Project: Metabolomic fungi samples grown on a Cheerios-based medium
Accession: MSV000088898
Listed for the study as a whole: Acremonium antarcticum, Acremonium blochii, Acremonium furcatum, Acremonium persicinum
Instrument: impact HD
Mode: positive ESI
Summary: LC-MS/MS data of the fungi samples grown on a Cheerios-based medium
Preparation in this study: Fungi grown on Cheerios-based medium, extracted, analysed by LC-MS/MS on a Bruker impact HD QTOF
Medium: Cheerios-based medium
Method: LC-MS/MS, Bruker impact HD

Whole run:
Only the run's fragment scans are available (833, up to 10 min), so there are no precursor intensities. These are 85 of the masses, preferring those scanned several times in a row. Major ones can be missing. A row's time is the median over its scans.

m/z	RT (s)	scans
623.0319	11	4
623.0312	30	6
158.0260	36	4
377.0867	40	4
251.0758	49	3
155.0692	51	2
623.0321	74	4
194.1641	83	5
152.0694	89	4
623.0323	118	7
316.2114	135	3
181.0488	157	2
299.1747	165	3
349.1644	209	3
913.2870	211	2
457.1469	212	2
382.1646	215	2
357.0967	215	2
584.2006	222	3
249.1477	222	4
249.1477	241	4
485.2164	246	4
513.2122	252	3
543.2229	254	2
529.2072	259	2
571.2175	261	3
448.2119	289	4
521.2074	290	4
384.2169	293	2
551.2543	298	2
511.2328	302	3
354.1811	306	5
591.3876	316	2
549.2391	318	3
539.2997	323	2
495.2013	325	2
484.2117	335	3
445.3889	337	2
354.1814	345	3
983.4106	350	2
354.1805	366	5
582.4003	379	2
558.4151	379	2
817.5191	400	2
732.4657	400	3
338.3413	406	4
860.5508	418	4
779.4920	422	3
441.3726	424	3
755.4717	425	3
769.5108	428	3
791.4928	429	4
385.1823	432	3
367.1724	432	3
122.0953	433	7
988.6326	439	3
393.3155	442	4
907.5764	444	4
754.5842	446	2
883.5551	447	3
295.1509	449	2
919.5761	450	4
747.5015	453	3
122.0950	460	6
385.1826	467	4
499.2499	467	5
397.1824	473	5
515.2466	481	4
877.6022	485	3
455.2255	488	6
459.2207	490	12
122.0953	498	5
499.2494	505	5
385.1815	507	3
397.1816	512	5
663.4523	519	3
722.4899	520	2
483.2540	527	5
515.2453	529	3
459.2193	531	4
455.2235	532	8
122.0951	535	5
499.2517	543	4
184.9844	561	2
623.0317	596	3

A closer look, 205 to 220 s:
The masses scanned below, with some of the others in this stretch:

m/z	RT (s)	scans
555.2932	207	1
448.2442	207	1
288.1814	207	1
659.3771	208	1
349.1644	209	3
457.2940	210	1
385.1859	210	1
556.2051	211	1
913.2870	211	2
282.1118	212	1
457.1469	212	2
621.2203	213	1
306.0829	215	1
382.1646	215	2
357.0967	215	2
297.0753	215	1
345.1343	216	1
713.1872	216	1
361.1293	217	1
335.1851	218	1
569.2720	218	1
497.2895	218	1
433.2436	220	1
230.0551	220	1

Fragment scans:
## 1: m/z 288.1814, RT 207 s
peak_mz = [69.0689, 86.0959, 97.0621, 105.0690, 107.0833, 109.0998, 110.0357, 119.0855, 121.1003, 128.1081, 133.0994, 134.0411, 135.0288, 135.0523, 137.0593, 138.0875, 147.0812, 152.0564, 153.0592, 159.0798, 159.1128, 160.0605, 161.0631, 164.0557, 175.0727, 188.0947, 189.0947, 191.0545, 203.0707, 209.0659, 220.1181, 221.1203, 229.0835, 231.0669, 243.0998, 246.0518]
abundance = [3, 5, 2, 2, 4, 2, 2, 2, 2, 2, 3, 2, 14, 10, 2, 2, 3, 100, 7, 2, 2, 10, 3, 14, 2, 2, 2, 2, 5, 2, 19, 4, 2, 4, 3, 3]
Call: Precursor loses C5H8 to 220.1181. By mass alone: 86.0959 C5H12N+.

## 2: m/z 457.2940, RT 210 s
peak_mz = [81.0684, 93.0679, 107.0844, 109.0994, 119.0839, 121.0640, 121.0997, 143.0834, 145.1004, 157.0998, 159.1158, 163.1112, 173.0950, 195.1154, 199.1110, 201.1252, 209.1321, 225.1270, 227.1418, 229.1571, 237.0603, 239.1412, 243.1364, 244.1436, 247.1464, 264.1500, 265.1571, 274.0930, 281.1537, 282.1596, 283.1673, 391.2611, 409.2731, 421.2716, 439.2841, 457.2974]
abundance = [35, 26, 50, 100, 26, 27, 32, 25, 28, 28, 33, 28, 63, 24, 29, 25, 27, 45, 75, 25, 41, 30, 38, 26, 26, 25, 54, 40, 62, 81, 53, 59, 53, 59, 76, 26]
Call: Best ion formula, uncertain: C28H41O5+. This spectrum alone may not be enough to confirm it. Estimated probability 0.55.
Peak assignments:
- 81.0684: C6H9+
- 107.0844: C8H11+
- 109.0994: C8H13+
- 119.0839: C9H11+
- 121.0640: C8H9O+
- 121.0997: C9H13+
- 143.0834: C11H11+
- 145.1004: C11H13+
- 157.0998: C12H13+
- 159.1158: C12H15+
- 163.1112: C11H15O+
- 173.0950: C12H13O+
- 195.1154: C15H15+
- 199.1110: C14H15O+
- 201.1252: C14H17O+
- 209.1321: C16H17+
- 225.1270: C16H17O+
- 227.1418: C16H19O+
- 229.1571: C16H21O+
- 239.1412: C17H19O+
- 243.1364: C16H19O2+
- 244.1436: C16H20O2+•
- 247.1464: C19H19+
- 264.1500: C19H20O+•
- 265.1571: C19H21O+ (C9H20O4 lost)
- 282.1596: C19H22O2+•
- 283.1673: C19H23O2+ (C9H18O3 lost)
- 391.2611: C27H35O2+
- 421.2716: C28H37O3+ (2 H2O lost)

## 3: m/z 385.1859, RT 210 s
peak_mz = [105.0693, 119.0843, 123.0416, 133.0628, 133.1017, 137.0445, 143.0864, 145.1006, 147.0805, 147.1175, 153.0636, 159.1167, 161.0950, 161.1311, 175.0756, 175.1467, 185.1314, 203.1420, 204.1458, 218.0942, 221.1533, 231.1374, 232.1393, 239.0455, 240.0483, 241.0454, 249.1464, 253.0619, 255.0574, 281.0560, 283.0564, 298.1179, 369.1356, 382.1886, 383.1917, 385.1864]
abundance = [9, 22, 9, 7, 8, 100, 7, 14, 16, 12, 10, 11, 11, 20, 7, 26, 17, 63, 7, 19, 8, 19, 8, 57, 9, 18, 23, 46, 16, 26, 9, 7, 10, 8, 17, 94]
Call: Candidate ion formulas, none certain: C20H25N4O4+, score 0.10. By mass alone: 161.1311 C12H17+, 145.1006 C11H13+, 119.0843 C9H11+, 105.0693 C8H9+.

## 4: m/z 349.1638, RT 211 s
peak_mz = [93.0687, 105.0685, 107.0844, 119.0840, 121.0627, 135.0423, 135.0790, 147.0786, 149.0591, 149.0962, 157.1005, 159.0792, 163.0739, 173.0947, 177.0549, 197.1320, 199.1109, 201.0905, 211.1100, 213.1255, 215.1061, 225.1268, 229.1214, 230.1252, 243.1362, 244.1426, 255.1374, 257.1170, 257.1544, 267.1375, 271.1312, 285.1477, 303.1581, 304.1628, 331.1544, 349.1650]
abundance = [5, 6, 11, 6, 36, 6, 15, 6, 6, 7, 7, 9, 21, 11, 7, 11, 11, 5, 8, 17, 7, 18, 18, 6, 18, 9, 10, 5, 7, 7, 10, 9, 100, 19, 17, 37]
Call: Ion C19H25O6+, likely [M+H]+ of C19H24O6; structure open. Estimated probability 0.90.
Peak assignments:
- 93.0687: C7H9+
- 105.0685: C8H9+
- 107.0844: C8H11+
- 119.0840: C9H11+
- 135.0423: C8H7O2+
- 135.0790: C9H11O+
- 147.0786: C10H11O+
- 149.0591: C9H9O2+
- 157.1005: C12H13+ (C7H12O6 lost)
- 159.0792: C11H11O+ (C8H14O5 lost)
- 163.0739: C10H11O2+ (C9H14O4 lost)
- 173.0947: C12H13O+ (C7H12O5 lost)
- 197.1320: C15H17+ (C4H8O6 lost)
- 199.1109: C14H15O+ (C5H10O5 lost)
- 201.0905: C13H13O2+ (C6H12O4 lost)
- 211.1100: C15H15O+ (C4H10O5 lost)
- 213.1255: C15H17O+ (C4H8O5 lost)
- 215.1061: C14H15O2+ (C5H10O4 lost)
- 225.1268: C16H17O+ (C3H8O5 lost)
- 229.1214: C15H17O2+ (C4H8O4 lost)
- 243.1362: C16H19O2+ (C3H6O4 lost)
- 255.1374: C17H19O2+ (C2H6O4 lost)
- 271.1312: C17H19O3+ (C2H6O3 lost)
- 285.1477: C18H21O3+ (CH2O2 + H2O lost)
- 303.1581: C18H23O4+ (CH2O2 lost)
- 349.1650: precursor

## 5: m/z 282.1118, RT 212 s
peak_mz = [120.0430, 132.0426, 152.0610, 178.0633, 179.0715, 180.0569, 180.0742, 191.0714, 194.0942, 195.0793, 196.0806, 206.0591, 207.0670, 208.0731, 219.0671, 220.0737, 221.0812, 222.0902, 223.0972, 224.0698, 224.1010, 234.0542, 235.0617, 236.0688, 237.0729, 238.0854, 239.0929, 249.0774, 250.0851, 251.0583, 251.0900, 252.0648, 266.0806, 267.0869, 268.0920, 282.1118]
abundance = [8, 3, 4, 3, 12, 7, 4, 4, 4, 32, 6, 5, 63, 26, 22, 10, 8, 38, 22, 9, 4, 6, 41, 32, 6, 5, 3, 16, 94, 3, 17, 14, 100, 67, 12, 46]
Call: Ion C17H16NO3+, likely [M+H]+ of C17H15NO3; structure open. Estimated probability 0.99.
Peak assignments:
- 120.0430: C7H6NO+ (C10H10O2 lost)
- 179.0715: C13H9N+•
- 195.0793: C14H11O+ (C3H5NO2 lost)
- 206.0591: C14H8NO+ (C3H8O2 lost)
- 207.0670: C14H9NO+•
- 219.0671: C15H9NO+•
- 220.0737: C15H10NO+ (C2H6O2 lost)
- 222.0902: C15H12NO+ (C2H4O2 lost)
- 223.0972: C15H13NO+•
- 224.0698: C14H10NO2+ (C3H6O lost)
- 234.0542: C15H8NO2+
- 235.0617: C15H9NO2+•
- 236.0688: C15H10NO2+ (C2H6O lost)
- 238.0854: C15H12NO2+ (C2H4O lost)
- 249.0774: C16H11NO2+•
- 250.0851: C16H12NO2+ (CH4O lost)
- 252.0648: C15H10NO3+ (C2H6 lost)
- 266.0806: C16H12NO3+ (CH4 lost)
- 267.0869: C16H13NO3+•
- 282.1118: precursor

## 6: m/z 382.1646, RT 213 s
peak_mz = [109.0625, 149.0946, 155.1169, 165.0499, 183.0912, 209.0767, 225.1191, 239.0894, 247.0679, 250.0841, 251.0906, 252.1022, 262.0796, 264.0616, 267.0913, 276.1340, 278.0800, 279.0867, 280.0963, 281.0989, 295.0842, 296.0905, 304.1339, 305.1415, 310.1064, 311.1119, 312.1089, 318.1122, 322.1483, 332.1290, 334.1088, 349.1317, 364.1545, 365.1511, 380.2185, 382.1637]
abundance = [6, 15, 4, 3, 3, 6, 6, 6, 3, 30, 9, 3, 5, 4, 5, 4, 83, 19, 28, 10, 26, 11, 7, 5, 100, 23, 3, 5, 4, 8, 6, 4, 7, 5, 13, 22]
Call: The ion is C22H24NO5+. Estimated probability 0.99.
Peak assignments:
- 149.0946: C10H13O+
- 239.0894: C12H15O5+ (C10H9N lost)
- 250.0841: C16H12NO2+ (C6H12O3 lost)
- 251.0906: C13H15O5+ (C9H9N lost)
- 278.0800: C17H12NO3+ (C5H12O2 lost)
- 279.0867: C17H13NO3+•
- 296.0905: C17H14NO4+ (C5H10O lost)
- 310.1064: C18H16NO4+ (C4H8O lost)
- 382.1637: precursor

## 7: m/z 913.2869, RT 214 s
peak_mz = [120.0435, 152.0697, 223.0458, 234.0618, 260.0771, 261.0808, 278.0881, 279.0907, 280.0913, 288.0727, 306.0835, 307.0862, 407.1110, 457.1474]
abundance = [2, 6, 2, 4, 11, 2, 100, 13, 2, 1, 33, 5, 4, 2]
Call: Best ion formula, uncertain: C40H41N12O14+. This ion alone may not settle the call. Estimated probability 0.59.
Peak assignments:
- 152.0697: C8H10NO2+
- 278.0881: C12H8N9+

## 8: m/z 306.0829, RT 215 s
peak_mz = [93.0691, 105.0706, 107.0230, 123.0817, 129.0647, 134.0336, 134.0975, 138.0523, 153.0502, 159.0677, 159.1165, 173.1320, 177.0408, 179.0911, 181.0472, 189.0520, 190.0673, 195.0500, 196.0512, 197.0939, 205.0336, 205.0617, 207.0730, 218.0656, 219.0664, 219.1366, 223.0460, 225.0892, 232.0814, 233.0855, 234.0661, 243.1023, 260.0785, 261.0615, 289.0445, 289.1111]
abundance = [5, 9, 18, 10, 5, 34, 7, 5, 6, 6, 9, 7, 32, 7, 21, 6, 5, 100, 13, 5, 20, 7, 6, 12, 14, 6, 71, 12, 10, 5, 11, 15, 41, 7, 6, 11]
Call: Precursor loses C2H2O3 to 232.0814, C5H7NO3 to 177.0408. By mass alone: 129.0647 C5H9N2O2+, 93.0691 C7H9+.

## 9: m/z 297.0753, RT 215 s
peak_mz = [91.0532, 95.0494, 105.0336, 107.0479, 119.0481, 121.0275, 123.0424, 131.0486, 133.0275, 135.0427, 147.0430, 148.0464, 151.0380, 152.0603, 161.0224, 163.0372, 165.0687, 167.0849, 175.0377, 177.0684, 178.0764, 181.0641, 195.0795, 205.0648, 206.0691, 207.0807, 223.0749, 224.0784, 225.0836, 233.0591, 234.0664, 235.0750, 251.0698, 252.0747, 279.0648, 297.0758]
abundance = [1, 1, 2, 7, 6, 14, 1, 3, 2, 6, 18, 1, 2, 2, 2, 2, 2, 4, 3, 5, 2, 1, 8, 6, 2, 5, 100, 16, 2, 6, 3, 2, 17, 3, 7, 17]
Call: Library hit: O=C1OC(=Cc2ccc(O)cc2)C(=O)C1c1ccc(O)cc1; C17H12O5; [M+H]+.
Peak assignments:
- 105.0336: C7H5O+ (C10H8O4 lost)
- 107.0479: C7H7O+ (C10H6O4 lost)
- 119.0481: C8H7O+ (C9H6O4 lost)
- 121.0275: C7H5O2+ (C10H8O3 lost)
- 123.0424: C7H7O2+ (C10H6O3 lost)
- 131.0486: C9H7O+ (C8H6O4 lost)
- 133.0275: C8H5O2+ (C9H8O3 lost)
- 135.0427: C8H7O2+ (C9H6O3 lost)
- 147.0430: C9H7O2+ coumaroyl acylium
- 151.0380: C8H7O3+ (C9H6O2 lost)
- 161.0224: C9H5O3+ (C8H8O2 lost)
- 163.0372: C9H7O3+ (C8H6O2 lost)
- 165.0687: C13H9+ (C4H4O5 lost)
- 167.0849: C13H11+ (C4H2O5 lost)
- 175.0377: C10H7O3+ (C7H6O2 lost)
- 177.0684: C14H9+ (C3H4O5 lost)
- 181.0641: C13H9O+ (C4H4O4 lost)
- 195.0795: C14H11O+ (C3H2O4 lost)
- 223.0749: C15H11O2+ (C2H2O3 lost)
- 233.0591: C16H9O2+ (CH2O2 + H2O lost)
- 251.0698: C16H11O3+ (CH2O2 lost)
- 297.0758: precursor

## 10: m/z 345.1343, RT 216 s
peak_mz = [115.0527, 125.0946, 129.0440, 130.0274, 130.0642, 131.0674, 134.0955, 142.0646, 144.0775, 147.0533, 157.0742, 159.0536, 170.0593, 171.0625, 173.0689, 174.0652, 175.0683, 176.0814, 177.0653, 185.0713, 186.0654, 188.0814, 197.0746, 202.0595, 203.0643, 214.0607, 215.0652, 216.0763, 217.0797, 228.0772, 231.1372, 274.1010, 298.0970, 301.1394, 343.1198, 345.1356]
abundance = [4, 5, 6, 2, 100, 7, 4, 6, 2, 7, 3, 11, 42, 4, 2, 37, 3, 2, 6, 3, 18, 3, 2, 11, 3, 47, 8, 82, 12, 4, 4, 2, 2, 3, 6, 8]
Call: Glyantrypine, C20H16N4O2, [M+H]+, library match (level 2). SMILES O=c1c2ccccc2nc2n1C(Cc1c[nH]c3ccccc13)C(O)=NC2.
Peak assignments:
- 115.0527: C9H7+
- 129.0440: C8H5N2+
- 130.0642: C9H8N+ indolylmethyl (quinolinium)
- 142.0646: C10H8N+
- 147.0533: C8H7N2O+ (C12H10N2O lost)
- 157.0742: C10H9N2+ (C10H8N2O2 lost)
- 159.0536: C9H7N2O+ (C11H10N2O lost)
- 170.0593: C11H8NO+ (C9H9N3O lost)
- 173.0689: C10H9N2O+ (C10H8N2O lost)
- 174.0652: C9H8N3O+ (C11H9NO lost)
- 177.0653: C9H9N2O2+ (C11H8N2 lost)
- 186.0654: C10H8N3O+ (C10H9NO lost)
- 202.0595: C10H8N3O2+ (C10H9N lost)
- 214.0607: C11H8N3O2+ (*C1C(O)=NCc2nc3ccccc3c(=O)n21)
- 216.0763: C11H10N3O2+ (*C1C(O)=NCc2nc3ccccc3c(=O)n21)
- 345.1356: precursor

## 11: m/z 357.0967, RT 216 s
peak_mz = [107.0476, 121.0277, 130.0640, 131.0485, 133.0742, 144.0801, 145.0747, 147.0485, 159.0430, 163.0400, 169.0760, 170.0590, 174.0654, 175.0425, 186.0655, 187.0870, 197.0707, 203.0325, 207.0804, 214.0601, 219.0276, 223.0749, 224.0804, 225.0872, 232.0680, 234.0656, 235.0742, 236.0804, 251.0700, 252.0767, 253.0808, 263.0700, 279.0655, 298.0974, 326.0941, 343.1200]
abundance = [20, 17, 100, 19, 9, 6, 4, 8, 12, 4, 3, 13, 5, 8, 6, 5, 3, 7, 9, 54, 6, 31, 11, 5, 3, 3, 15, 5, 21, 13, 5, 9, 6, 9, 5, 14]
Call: The ion is C19H17O7+. Estimated probability 1.00.
Peak assignments:
- 107.0476: C7H7O+
- 121.0277: C7H5O2+
- 131.0485: C9H7O+
- 159.0430: C10H7O2+ (C9H10O5 lost)
- 203.0325: C11H7O4+ (C8H10O3 lost)
- 214.0601: C13H10O3+•
- 219.0276: C11H7O5+ (C8H10O2 lost)
- 223.0749: C15H11O2+ (C4H6O5 lost)
- 235.0742: C16H11O2+ (C3H6O5 lost)
- 252.0767: C16H12O3+•

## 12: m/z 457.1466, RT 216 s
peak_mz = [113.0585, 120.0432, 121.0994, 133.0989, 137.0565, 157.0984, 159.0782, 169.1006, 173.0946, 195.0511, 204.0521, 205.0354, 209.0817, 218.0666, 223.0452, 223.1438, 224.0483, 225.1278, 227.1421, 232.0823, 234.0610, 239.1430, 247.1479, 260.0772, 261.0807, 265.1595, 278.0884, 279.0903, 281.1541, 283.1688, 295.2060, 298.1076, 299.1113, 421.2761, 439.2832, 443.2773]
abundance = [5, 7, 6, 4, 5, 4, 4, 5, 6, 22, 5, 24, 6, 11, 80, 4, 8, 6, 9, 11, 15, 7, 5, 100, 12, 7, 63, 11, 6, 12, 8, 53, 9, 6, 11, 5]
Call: Ion C20H21N6O7+, likely [M+H]+ of C20H20N6O7; structure open. Estimated probability 0.94. Class: Pteridines and derivatives.
Structure candidates for C20H20N6O7 [M+H]+, most likely first:
- Terrelumamide A, COC(=O)c1ccccc1NC(=O)C(NC(=O)c1cnc2c(n1)c(O)nc(=O)n2C)C(C)O, p=45%
- Isoterrelumamide A, COC(=O)c1ccccc1NC(=O)C(NC(=O)c1cnc2nc(O)n(C)c(=O)c2n1)C(C)O, p=15%
- other, p=40%
Peak assignments:
- 113.0585: C6H9O2+
- 120.0432: C7H6NO+
- 121.0994: C9H13+
- 169.1006: C13H13+
- 173.0946: C12H13O+
- 223.0452: C8H7N4O4+
- 227.1421: C16H19O+
- 234.0610: C9H8N5O3+
- 298.1076: C18H12N5+

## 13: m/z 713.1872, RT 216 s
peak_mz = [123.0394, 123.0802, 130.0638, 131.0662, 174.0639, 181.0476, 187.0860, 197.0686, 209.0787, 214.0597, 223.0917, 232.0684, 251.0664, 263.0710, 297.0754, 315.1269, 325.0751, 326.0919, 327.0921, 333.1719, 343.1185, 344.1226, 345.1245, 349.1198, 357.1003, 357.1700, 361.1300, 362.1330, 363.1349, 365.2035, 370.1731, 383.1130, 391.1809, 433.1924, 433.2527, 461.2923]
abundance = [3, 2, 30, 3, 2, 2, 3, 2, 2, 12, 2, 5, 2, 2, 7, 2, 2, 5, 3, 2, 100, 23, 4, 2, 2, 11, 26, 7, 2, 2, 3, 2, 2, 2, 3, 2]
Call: Best ion formula, uncertain: C38H33O14+. A better scan would help confirm this.

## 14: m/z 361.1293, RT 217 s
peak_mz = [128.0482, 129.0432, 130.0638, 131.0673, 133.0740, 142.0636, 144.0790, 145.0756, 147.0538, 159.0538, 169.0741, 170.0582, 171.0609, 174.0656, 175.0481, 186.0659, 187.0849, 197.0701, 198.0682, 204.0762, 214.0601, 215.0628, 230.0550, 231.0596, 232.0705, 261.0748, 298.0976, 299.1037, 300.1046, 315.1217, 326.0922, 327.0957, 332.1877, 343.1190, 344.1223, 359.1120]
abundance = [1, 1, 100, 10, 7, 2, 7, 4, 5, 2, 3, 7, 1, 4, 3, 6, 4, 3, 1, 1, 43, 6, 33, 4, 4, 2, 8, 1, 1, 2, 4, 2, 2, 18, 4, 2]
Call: Ion C20H17N4O3+, likely [M+H]+ of C20H16N4O3; structure open. Estimated probability 0.97.
Structure candidates for C20H16N4O3 [M+H]+, most likely first:
- 3-Hydroxyglyantrypine, O=C1NC(O)c2nc3ccccc3c(=O)n2C1Cc1c[nH]c2ccccc12, p=49%
- Versiquinazoline I, O=c1c2cccc(O)c2nc2n1C(Cc1c[nH]c3ccccc13)C(O)=NC2, p=7%
- other, p=44%
Peak assignments:
- 130.0638: C9H8N+
- 133.0740: C8H9N2+
- 144.0790: C10H10N+
- 147.0538: C8H7N2O+
- 170.0582: C11H8NO+ (C9H9N3O2 lost)
- 187.0849: C11H11N2O+ (C9H6N2O2 lost)
- 214.0601: C11H8N3O2+ (C9H9NO lost)
- 230.0550: C11H8N3O3+ (C9H9N lost)
- 232.0705: C11H10N3O3+ (C9H7N lost)

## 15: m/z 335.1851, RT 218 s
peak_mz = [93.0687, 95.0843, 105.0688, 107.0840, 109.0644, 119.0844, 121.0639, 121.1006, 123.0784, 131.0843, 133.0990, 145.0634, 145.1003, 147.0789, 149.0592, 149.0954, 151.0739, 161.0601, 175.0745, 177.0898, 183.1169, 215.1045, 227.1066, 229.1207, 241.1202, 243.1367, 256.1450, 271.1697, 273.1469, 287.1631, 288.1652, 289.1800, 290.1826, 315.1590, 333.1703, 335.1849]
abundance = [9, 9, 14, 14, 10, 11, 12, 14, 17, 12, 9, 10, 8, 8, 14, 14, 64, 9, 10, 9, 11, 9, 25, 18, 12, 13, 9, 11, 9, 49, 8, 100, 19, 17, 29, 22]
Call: Ion C19H27O5+, likely [M+H]+ of C19H26O5; structure open. Estimated probability 0.83.
Peak assignments:
- 93.0687: C7H9+
- 95.0843: C7H11+
- 105.0688: C8H9+
- 107.0840: C8H11+
- 109.0644: C7H9O+
- 119.0844: C9H11+
- 121.0639: C8H9O+
- 121.1006: C9H13+
- 131.0843: C10H11+
- 145.0634: C10H9O+ (C9H18O4 lost)
- 145.1003: C11H13+ (C8H14O5 lost)
- 147.0789: C10H11O+ (C9H16O4 lost)
- 149.0592: C9H9O2+ (C10H18O3 lost)
- 149.0954: C10H13O+ (C9H14O4 lost)
- 151.0739: C9H11O2+ (C10H16O3 lost)
- 175.0745: C11H11O2+ (C8H16O3 lost)
- 177.0898: C11H13O2+ (C8H14O3 lost)
- 215.1045: C14H15O2+ (C5H12O3 lost)
- 229.1207: C15H17O2+ (C4H10O3 lost)
- 241.1202: C16H17O2+
- 243.1367: C16H19O2+ (C3H8O3 lost)
- 273.1469: C17H21O3+ (C2H6O2 lost)
- 287.1631: C18H23O3+ (CH4O2 lost)
- 335.1849: precursor

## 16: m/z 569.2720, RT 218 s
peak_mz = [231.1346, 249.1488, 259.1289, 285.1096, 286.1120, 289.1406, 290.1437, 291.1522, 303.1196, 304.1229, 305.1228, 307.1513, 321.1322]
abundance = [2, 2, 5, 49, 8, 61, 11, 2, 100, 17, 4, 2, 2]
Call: Ion C30H42NaO9+, likely [M+Na]+ of C30H42O9; structure open. Estimated probability 0.70.
Peak assignments:
- 259.1289: C14H20NaO3+
- 285.1096: C17H17O4+
- 289.1406: C17H21O4+

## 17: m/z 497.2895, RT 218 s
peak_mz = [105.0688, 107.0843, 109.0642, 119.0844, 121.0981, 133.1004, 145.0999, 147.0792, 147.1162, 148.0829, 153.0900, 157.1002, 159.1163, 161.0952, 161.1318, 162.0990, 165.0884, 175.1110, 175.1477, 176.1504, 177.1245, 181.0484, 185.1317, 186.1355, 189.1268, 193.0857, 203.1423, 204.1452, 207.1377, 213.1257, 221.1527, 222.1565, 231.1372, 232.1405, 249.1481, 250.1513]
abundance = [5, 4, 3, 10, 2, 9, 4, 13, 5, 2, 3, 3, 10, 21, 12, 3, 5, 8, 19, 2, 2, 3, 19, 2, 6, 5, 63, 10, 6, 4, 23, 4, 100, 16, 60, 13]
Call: The ion is C30H41O6+. Estimated probability 0.97.
Peak assignments:
- 105.0688: C8H9+
- 107.0843: C8H11+
- 119.0844: C9H11+
- 133.1004: C10H13+
- 145.0999: C11H13+
- 147.0792: C10H11O+
- 147.1162: C11H15+
- 159.1163: C12H15+
- 161.0952: C11H13O+
- 161.1318: C12H17+
- 175.1110: C12H15O+
- 175.1477: C13H19+
- 185.1317: C14H17+
- 189.1268: C13H17O+
- 203.1423: C14H19O+
- 213.1257: C15H17O+
- 221.1527: C14H21O2+
- 231.1372: C15H19O2+

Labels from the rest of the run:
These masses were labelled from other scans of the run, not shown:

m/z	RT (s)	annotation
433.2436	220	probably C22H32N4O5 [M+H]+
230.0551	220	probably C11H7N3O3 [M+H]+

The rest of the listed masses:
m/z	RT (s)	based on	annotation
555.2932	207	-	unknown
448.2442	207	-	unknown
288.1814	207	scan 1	unknown
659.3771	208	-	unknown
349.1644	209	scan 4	probably C19H24O6 [M+H]+
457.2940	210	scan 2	tentatively C28H41O5+
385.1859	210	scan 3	unknown
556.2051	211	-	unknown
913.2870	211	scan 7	tentatively C40H41N12O14+
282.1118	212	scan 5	probably C17H15NO3 [M+H]+
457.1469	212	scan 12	probably C20H20N6O7 [M+H]+
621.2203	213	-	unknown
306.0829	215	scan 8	unknown
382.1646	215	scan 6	C22H24NO5+
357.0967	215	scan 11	C19H17O7+
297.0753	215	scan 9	putatively O=C1OC(=Cc2ccc(O)cc2)C(=O)C1c1ccc(O)cc1, C17H12O5 [M+H]+
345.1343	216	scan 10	putatively Glyantrypine, C20H16N4O2 [M+H]+
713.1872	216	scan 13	tentatively C38H33O14+
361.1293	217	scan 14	probably C20H16N4O3 [M+H]+
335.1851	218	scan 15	probably C19H26O5 [M+H]+
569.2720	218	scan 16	probably C30H42O9 [M+Na]+
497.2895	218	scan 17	C30H41O6+